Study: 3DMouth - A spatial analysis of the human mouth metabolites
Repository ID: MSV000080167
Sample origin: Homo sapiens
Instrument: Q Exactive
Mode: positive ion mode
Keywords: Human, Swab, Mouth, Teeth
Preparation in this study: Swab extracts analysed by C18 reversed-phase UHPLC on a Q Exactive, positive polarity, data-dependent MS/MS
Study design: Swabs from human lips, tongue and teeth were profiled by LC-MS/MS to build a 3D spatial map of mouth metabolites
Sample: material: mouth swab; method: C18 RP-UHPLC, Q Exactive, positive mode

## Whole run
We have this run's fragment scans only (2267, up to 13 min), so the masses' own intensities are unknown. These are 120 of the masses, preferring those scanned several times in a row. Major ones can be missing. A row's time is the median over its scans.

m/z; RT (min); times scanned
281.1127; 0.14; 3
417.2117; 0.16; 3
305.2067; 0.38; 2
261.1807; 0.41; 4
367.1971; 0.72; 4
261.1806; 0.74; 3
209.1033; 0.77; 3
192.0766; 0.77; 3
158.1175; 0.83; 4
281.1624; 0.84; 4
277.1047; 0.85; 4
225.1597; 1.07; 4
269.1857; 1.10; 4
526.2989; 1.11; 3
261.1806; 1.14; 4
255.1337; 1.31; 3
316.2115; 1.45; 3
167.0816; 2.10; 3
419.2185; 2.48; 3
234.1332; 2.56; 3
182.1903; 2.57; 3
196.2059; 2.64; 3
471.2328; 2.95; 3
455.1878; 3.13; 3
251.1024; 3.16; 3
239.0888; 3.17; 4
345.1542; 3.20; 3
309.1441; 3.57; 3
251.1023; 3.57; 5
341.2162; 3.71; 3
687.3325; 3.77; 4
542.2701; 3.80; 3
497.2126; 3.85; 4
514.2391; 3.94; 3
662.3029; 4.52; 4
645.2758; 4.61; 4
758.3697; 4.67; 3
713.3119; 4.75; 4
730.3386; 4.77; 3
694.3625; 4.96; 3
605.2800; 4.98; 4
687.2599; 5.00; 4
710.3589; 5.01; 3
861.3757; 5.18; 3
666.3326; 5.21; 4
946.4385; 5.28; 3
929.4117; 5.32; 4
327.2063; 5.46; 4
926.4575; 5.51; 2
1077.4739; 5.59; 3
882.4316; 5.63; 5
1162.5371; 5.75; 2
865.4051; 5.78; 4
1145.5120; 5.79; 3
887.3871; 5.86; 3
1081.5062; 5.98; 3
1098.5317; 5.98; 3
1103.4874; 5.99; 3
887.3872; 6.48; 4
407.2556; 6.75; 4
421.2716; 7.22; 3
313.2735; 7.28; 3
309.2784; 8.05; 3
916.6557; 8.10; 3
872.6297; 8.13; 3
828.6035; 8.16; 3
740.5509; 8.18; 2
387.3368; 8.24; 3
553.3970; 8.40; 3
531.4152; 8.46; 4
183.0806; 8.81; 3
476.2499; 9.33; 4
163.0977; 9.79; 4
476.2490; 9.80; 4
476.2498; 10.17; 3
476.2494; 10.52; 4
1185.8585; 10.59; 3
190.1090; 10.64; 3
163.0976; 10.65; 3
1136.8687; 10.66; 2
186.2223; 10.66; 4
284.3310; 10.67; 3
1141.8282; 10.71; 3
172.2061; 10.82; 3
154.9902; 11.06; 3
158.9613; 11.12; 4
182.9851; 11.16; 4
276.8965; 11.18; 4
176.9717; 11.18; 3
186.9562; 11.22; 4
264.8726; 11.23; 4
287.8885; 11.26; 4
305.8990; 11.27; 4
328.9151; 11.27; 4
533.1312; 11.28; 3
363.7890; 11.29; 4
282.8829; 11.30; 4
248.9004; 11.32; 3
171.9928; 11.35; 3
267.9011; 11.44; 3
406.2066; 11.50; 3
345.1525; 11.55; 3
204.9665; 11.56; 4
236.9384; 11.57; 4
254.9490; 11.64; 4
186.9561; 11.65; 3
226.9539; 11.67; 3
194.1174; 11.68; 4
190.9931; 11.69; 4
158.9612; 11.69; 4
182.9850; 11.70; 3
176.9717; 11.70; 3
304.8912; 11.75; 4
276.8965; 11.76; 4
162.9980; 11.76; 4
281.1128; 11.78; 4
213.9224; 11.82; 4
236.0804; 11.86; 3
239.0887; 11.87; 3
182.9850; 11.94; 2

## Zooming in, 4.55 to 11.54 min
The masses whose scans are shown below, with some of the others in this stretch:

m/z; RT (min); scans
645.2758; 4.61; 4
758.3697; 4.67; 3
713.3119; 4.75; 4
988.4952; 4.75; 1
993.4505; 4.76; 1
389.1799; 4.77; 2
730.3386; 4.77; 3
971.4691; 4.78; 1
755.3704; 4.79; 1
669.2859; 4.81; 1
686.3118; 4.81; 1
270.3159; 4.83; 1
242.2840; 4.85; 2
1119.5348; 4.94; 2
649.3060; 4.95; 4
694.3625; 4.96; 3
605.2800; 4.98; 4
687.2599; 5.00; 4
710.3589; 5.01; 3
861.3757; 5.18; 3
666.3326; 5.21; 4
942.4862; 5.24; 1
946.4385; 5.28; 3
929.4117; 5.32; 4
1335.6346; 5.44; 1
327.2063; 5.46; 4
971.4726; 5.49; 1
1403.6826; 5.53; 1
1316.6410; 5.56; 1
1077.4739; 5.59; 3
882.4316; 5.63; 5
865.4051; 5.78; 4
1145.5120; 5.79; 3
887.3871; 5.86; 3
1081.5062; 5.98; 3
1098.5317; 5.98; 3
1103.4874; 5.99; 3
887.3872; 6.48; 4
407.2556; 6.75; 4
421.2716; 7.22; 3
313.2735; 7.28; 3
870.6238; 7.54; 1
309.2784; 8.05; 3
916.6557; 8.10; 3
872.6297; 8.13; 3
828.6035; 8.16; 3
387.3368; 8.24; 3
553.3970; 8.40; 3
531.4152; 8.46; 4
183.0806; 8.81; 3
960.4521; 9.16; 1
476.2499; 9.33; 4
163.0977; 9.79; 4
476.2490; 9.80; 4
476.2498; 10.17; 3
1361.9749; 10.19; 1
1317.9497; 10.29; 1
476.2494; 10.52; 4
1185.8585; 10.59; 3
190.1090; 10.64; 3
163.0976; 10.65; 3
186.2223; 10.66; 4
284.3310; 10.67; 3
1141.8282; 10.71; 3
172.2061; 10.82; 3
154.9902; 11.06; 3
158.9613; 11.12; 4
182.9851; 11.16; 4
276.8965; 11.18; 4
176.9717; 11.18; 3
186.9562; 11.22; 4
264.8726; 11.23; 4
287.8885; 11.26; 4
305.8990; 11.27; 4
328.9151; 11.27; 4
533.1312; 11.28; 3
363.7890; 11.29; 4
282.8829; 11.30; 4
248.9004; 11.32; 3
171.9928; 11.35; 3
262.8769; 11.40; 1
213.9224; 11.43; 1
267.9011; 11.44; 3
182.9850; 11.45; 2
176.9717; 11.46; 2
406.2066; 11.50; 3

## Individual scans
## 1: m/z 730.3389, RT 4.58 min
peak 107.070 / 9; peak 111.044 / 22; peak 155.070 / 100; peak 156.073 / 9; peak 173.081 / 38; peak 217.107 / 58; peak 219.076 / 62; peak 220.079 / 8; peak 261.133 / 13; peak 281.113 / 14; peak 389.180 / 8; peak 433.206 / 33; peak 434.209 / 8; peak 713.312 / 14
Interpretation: Fragments with one fitting formula: 111.044 C6H7O2+, 107.070 C4H11O3+. No confident formula. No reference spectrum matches.

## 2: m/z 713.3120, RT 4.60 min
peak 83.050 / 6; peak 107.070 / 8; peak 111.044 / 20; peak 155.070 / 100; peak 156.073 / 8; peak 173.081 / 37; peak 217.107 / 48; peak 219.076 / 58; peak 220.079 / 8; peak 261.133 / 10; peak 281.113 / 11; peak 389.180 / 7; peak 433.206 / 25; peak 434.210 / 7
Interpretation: Fragments with one fitting formula: 111.044 C6H7O2+, 107.070 C4H11O3+, 83.050 C5H7O+. No confident formula. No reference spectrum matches.

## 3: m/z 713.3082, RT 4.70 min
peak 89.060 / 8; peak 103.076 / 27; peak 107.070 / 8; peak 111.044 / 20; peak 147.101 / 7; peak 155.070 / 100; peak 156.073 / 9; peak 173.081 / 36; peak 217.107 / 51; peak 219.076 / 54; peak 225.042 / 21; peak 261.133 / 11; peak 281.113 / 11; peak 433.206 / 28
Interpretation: Fragments with one fitting formula: 111.044 C6H7O2+, 107.070 C4H11O3+, 103.076 C5H11O2+, 89.060 C4H9O2+. No confident formula. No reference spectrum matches.

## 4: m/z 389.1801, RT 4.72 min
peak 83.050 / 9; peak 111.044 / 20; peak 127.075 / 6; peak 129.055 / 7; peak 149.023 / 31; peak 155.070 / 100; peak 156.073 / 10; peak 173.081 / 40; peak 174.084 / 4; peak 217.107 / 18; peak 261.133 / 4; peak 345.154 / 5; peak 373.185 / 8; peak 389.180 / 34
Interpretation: Tentatively 1,4,7,14,17-pentaoxacyclotricosane-8,13,18,23-tetrone, O=C1CCCCC(=O)OCCOC(=O)CCCCC(=O)OCCOCCO1 (C18H28O9, [M+H]+). Confidence 0.65.
Peak formulas, by exact mass: 83.050 C5H7O+ | 111.044 C6H7O2+ | 127.075 C7H11O2+ | 129.055 C6H9O3+ | 149.023 C8H5O3+ | 217.107 C10H17O5+ | 261.133 C12H21O6+ | 345.154 C16H25O8+ loss of C2H4O | 389.180 precursor
Ranked candidates for C18H28O9 [M+H]+: 1,4,7,14,17-pentaoxacyclotricosane-8,13,18,23-tetrone, O=C1CCCCC(=O)OCCOC(=O)CCCCC(=O)OCCOCCO1 65% | none of these 35%

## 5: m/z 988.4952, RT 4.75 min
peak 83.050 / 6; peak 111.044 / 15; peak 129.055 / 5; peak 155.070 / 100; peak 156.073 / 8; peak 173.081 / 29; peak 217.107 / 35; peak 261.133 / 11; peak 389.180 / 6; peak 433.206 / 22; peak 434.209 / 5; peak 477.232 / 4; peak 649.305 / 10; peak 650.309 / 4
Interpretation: C44H78NO23+; most likely C44H74O23 as [M+NH4]+. No structure assigned. Confidence 0.78.
Peak formulas, by exact mass: 83.050 C5H7O+ | 111.044 C6H7O2+ | 129.055 C6H9O3+ | 217.107 C10H17O5+ | 261.133 C12H21O6+ | 389.180 C18H29O9+ | 433.206 C20H33O10+ | 649.305 C30H49O15+

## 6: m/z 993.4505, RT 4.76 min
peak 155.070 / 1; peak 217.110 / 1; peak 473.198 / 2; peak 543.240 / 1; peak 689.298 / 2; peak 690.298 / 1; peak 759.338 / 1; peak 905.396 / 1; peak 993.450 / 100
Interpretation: Comes out with scan 5, and together they fit one molecule, C44H74O23, as [M+NH4]+ there and [M+Na]+ here. So this ion is probably C44H74NaO23+.
Peak formulas, by exact mass: 473.198 C29H29O6+ | 689.298 C30H50NaO16+ | 690.298 C28H50O19+• | 993.450 precursor

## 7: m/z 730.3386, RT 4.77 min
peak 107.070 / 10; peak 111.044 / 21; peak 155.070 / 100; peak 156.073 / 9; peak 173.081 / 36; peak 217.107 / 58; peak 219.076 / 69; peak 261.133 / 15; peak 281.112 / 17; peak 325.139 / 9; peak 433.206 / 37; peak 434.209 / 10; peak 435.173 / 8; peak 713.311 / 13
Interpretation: Fragments with one fitting formula: 111.044 C6H7O2+, 107.070 C4H11O3+. No confident formula. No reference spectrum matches.

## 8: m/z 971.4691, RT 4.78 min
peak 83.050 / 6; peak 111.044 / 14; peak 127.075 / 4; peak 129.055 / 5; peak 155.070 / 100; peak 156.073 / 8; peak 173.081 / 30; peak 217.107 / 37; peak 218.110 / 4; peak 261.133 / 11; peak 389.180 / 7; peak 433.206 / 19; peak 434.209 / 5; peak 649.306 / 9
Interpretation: Elutes with scan 5, and the two masses fit one molecule, C44H74O23, as [M+NH4]+ there and [M+H]+ here. That would make the ion C44H75O23+.
Peak formulas, by exact mass: 83.050 C5H7O+ | 111.044 C6H7O2+ | 129.055 C6H9O3+ | 217.107 C10H17O5+ | 261.133 C12H21O6+ | 389.180 C18H29O9+ | 433.206 C20H33O10+ | 649.306 C30H49O15+

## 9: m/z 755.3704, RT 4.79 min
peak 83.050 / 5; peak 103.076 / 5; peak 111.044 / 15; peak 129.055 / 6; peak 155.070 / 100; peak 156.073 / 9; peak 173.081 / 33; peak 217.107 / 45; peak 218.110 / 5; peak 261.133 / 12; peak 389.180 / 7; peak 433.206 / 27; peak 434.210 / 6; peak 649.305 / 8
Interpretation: C34H59O18+; most likely C34H58O18 as [M+H]+. No structure assigned. Confidence 0.72.
Peak formulas, by exact mass: 83.050 C5H7O+ | 103.076 C5H11O2+ | 111.044 C6H7O2+ | 129.055 C6H9O3+ | 217.107 C10H17O5+ | 261.133 C12H21O6+ | 389.180 C18H29O9+ | 433.206 C20H33O10+ | 649.305 C30H49O15+

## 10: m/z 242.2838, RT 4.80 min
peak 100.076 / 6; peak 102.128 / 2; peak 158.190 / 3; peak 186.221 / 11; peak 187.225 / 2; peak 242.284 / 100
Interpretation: Ion formula probably C16H36N+. Confidence 0.85. Likely class: Organonitrogen compounds.
Peak formulas, by exact mass: 102.128 C6H16N+ | 158.190 C10H24N+ loss of C6H12 | 186.221 C12H28N+ loss of C4H8 | 242.284 precursor

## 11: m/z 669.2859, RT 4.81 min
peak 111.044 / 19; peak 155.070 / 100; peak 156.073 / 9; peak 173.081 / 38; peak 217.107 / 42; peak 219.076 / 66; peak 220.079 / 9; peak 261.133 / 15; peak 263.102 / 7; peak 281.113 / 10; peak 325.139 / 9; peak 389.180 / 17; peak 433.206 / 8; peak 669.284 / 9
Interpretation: Fragments with one fitting formula: 111.044 C6H7O2+. No confident formula. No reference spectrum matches.

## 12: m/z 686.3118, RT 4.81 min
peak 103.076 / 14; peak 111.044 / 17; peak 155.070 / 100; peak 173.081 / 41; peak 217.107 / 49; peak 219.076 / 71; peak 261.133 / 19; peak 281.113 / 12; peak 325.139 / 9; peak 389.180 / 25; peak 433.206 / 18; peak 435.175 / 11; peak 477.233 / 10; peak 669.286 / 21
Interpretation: Mass differences fit NH3 to 669.286. Fragments with one fitting formula: 111.044 C6H7O2+, 103.076 C5H11O2+. No confident formula. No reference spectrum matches.

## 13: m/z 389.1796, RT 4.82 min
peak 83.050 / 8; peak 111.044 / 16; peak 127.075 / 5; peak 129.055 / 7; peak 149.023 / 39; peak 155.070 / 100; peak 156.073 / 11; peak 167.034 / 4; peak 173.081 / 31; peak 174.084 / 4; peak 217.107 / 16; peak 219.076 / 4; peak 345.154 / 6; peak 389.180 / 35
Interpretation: Tentatively 1,4,7,14,17-pentaoxacyclotricosane-8,13,18,23-tetrone, O=C1CCCCC(=O)OCCOC(=O)CCCCC(=O)OCCOCCO1 (C18H28O9, [M+H]+). Confidence 0.65.
Peak formulas, by exact mass: 83.050 C5H7O+ | 111.044 C6H7O2+ | 127.075 C7H11O2+ | 129.055 C6H9O3+ | 149.023 C8H5O3+ | 167.034 C8H7O4+ | 217.107 C10H17O5+ | 345.154 C16H25O8+ loss of C2H4O | 389.180 precursor
Ranked candidates for C18H28O9 [M+H]+: 1,4,7,14,17-pentaoxacyclotricosane-8,13,18,23-tetrone, O=C1CCCCC(=O)OCCOC(=O)CCCCC(=O)OCCOCCO1 65% | none of these 35%

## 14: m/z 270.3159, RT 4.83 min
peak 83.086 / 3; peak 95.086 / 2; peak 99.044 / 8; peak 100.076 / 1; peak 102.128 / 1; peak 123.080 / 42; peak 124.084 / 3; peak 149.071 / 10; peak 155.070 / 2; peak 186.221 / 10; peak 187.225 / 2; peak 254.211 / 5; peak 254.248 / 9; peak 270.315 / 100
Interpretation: Ion formula probably C18H40N+.

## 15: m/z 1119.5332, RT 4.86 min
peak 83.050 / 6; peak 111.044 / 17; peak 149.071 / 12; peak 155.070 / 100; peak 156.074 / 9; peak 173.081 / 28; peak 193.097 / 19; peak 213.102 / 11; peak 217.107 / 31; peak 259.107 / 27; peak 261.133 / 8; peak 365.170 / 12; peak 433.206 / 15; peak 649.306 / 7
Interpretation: Fragments with one fitting formula: 111.044 C6H7O2+, 83.050 C5H7O+. No confident formula. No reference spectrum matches.

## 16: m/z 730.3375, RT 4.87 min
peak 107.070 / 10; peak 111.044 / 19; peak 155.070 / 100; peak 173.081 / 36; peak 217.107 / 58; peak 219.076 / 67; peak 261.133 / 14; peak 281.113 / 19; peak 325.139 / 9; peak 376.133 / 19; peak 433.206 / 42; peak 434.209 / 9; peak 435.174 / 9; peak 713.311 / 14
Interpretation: Mass differences fit NH3 to 713.311. Fragments with one fitting formula: 111.044 C6H7O2+, 107.070 C4H11O3+. No confident formula. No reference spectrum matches.

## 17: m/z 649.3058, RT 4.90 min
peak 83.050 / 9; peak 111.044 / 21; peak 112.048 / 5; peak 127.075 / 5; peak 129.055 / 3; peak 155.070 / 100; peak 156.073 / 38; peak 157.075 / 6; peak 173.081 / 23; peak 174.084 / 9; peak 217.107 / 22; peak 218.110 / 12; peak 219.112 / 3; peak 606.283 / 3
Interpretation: Ion formula probably C30H49O15+. Confidence 0.66.
Peak formulas, by exact mass: 83.050 C5H7O+ | 111.044 C6H7O2+ | 127.075 C7H11O2+ | 217.107 C10H17O5+ | 218.110 C17H14+•
Ranked candidates for C30H48O15 [M+H]+: O=C1CCCCC(=O)OCCOCCOC(=O)CCCCC(=O)OCCOCCOC(=O)CCCCC(=O)OCCOCCO1 (in silico) 22% | none of these 78%

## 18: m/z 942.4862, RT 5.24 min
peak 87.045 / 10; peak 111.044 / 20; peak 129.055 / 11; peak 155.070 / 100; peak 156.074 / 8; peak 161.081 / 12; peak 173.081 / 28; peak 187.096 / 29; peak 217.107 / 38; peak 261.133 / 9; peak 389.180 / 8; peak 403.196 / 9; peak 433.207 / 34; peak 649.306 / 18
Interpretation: Fragments with one fitting formula: 129.055 C6H9O3+, 111.044 C6H7O2+, 87.045 C4H7O2+. No confident formula. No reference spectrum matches.

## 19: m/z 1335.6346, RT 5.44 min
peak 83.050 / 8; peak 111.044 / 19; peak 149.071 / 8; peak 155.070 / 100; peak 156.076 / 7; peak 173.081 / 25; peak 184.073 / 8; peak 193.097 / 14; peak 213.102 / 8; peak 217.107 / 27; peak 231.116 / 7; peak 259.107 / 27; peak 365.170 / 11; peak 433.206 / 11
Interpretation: Fragments with one fitting formula: 111.044 C6H7O2+, 83.050 C5H7O+. No confident formula. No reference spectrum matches.

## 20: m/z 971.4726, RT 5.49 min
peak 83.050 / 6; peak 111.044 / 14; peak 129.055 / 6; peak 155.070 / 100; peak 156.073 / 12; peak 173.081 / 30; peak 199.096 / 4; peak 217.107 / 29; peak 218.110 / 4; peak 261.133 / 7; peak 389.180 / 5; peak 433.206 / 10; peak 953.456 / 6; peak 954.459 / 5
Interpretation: Fragments with one fitting formula: 129.055 C6H9O3+, 111.044 C6H7O2+, 83.050 C5H7O+. No confident formula. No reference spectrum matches.

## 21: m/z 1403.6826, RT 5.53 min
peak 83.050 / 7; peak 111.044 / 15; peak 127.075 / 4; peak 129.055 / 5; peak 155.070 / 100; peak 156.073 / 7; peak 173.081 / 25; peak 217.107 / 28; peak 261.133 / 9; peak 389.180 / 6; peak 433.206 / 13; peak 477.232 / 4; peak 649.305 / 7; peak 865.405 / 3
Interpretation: Fragments with one fitting formula: 111.044 C6H7O2+, 83.050 C5H7O+. No confident formula. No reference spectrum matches.

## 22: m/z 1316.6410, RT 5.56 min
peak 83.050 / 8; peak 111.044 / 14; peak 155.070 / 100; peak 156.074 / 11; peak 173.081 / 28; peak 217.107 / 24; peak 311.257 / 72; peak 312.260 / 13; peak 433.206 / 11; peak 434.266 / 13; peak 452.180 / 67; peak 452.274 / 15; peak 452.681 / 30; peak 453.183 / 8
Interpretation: Fragments with one fitting formula: 111.044 C6H7O2+, 83.050 C5H7O+. No confident formula. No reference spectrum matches.

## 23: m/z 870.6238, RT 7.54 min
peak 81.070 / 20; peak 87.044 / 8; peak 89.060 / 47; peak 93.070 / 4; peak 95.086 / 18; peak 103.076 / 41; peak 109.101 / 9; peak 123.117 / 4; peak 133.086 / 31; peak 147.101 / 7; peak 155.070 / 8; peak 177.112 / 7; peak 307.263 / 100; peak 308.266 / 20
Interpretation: Fragments with one fitting formula: 109.101 C8H13+, 103.076 C5H11O2+, 95.086 C7H11+, 89.060 C4H9O2+, 87.044 C4H7O2+, 81.070 C6H9+. Commonly read as 89.060 (polyethylene glycol unit), though other structures fit. No confident formula. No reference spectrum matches.

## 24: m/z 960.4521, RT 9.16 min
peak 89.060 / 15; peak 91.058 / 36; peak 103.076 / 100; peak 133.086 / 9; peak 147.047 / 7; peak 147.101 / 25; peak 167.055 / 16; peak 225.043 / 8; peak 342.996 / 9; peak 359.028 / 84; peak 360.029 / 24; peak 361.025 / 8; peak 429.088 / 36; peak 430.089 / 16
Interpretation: Fragments with one fitting formula: 103.076 C5H11O2+, 89.060 C4H9O2+. Commonly read as 89.060 (polyethylene glycol unit), though other structures fit. No confident formula. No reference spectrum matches.

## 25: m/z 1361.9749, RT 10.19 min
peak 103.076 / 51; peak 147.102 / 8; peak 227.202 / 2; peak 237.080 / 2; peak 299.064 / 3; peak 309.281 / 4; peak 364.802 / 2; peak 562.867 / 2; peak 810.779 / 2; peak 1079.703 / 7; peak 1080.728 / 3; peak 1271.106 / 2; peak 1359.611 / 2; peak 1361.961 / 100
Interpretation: Fragments with one fitting formula: 147.102 C7H15O3+, 103.076 C5H11O2+. No confident formula. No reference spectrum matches.

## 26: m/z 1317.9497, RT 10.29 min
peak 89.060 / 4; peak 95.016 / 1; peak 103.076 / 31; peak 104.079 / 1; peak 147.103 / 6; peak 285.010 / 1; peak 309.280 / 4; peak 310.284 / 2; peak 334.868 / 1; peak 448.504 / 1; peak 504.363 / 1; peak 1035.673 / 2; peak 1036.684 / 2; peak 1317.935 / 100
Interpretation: Fragments with one fitting formula: 147.103 C7H15O3+, 103.076 C5H11O2+, 89.060 C4H9O2+. No confident formula. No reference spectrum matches.

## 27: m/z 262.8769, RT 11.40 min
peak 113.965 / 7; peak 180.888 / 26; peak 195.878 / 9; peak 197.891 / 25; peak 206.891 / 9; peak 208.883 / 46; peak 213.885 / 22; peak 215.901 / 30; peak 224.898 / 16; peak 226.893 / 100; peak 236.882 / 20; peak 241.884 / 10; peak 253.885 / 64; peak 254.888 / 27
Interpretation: Likely inorganic or metal-containing ion. Confidence 0.80.

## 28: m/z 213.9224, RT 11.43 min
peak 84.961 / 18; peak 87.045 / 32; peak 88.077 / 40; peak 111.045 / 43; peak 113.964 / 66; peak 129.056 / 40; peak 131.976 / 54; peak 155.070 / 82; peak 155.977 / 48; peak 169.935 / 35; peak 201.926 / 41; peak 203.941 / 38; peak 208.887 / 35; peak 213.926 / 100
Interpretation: Likely inorganic or metal-containing ion. Confidence 0.80.

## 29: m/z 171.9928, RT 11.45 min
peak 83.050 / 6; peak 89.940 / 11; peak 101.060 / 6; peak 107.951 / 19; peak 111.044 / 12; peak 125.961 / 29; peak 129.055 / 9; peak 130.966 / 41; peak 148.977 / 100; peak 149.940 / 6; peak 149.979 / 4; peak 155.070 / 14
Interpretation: Likely inorganic or metal-containing ion. Confidence 0.80.

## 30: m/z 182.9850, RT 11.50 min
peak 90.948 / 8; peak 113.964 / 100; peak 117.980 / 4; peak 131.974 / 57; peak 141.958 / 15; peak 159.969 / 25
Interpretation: Likely inorganic or metal-containing ion. Confidence 0.80.

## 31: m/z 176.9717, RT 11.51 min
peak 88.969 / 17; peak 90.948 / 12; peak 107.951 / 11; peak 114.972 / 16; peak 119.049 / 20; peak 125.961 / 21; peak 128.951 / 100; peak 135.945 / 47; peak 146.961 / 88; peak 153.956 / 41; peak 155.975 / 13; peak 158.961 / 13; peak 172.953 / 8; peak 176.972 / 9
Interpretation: Likely inorganic or metal-containing ion. Confidence 0.80.

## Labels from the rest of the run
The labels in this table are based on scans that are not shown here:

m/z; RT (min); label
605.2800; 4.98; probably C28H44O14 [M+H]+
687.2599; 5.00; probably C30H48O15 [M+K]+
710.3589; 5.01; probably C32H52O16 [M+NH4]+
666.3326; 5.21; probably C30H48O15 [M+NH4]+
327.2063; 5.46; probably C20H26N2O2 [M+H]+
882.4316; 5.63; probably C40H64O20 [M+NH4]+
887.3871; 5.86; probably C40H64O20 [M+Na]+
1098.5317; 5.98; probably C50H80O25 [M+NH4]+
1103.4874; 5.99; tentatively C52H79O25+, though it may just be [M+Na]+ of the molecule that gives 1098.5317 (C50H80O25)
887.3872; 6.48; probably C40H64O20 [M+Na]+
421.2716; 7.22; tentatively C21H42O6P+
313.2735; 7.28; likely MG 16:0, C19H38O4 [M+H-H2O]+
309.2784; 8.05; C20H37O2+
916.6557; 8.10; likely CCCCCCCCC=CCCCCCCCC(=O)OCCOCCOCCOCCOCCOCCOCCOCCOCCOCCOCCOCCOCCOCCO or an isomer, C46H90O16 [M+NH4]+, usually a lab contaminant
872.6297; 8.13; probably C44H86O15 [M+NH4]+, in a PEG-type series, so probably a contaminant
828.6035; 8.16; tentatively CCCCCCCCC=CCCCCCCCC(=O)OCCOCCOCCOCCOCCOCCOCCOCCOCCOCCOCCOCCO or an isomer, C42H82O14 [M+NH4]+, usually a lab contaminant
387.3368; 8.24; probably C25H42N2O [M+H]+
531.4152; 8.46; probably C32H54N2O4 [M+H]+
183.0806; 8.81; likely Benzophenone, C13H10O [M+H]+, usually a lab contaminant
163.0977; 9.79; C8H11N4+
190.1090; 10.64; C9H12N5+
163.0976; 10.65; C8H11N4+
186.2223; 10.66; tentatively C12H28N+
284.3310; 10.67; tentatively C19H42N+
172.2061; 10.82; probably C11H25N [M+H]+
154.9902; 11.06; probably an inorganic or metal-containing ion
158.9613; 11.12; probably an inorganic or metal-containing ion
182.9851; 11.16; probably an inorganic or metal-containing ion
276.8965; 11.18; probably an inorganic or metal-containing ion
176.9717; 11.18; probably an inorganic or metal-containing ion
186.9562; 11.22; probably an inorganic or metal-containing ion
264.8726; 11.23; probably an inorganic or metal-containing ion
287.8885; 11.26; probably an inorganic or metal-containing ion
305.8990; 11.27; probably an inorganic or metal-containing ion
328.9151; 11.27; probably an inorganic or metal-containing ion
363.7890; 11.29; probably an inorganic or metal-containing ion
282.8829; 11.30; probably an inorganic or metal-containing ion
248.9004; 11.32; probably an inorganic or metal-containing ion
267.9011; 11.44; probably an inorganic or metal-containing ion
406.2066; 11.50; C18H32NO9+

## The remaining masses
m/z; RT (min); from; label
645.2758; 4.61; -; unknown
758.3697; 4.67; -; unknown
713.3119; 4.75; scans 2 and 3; unknown
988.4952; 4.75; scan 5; probably C44H74O23 [M+NH4]+
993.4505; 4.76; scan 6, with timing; probably [M+Na]+ of the molecule that gives 988.4952 (C44H74O23)
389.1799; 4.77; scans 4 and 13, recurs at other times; tentatively 1,4,7,14,17-pentaoxacyclotricosane-8,13,18,23-tetrone, C18H28O9 [M+H]+, usually a lab contaminant (perhaps background, or a peak's tail)
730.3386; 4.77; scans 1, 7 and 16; unknown
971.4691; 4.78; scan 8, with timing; probably [M+H]+ of the molecule that gives 988.4952 (C44H74O23)
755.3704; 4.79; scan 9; probably C34H58O18 [M+H]+
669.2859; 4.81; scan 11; unknown
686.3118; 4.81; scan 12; unknown
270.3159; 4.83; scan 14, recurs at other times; tentatively C18H40N+ (perhaps background, or a peak's tail)
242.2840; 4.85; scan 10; tentatively C16H36N+
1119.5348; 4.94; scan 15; unknown
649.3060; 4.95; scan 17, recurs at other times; tentatively C30H49O15+ (perhaps background, or a peak's tail)
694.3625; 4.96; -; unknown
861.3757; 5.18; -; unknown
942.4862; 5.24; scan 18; unknown
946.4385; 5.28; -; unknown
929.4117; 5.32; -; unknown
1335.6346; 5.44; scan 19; unknown
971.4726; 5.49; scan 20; unknown
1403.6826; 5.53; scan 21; unknown
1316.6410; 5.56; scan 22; unknown
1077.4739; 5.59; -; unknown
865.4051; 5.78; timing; probably [M+H]+ of the molecule that gives 887.3871 (C40H64O20)
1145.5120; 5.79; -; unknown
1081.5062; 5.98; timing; probably [M+H]+ of the molecule that gives 1098.5317 (C50H80O25)
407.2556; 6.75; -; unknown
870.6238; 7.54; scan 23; unknown
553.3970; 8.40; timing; probably [M+Na]+ of the molecule that gives 531.4152 (C32H54N2O4)
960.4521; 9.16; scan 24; unknown
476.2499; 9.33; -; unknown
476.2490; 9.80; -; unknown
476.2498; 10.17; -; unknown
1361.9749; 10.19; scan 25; unknown
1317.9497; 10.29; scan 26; unknown
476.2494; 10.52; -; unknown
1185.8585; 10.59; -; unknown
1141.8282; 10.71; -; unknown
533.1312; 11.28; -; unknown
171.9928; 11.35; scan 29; probably an inorganic or metal-containing ion
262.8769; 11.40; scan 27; probably an inorganic or metal-containing ion
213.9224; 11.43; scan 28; probably an inorganic or metal-containing ion
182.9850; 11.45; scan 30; probably an inorganic or metal-containing ion
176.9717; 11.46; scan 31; probably an inorganic or metal-containing ion

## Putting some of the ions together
- At 4.75 min, 3 masses probably come from one molecule, C44H74O23: 988.4952 [M+NH4]+, 971.4691 [M+H]+ and 993.4505 [M+Na]+.
- At 5.86 min, 2 masses probably come from one molecule, C40H64O20: 887.3871 [M+Na]+ and 865.4051 [M+H]+.
- At 5.98 min, 2 masses probably come from one molecule, C50H80O25: 1098.5317 [M+NH4]+ and 1081.5062 [M+H]+.
- At 8.46 min, 2 masses probably come from one molecule, C32H54N2O4: 531.4152 [M+H]+ and 553.3970 [M+Na]+.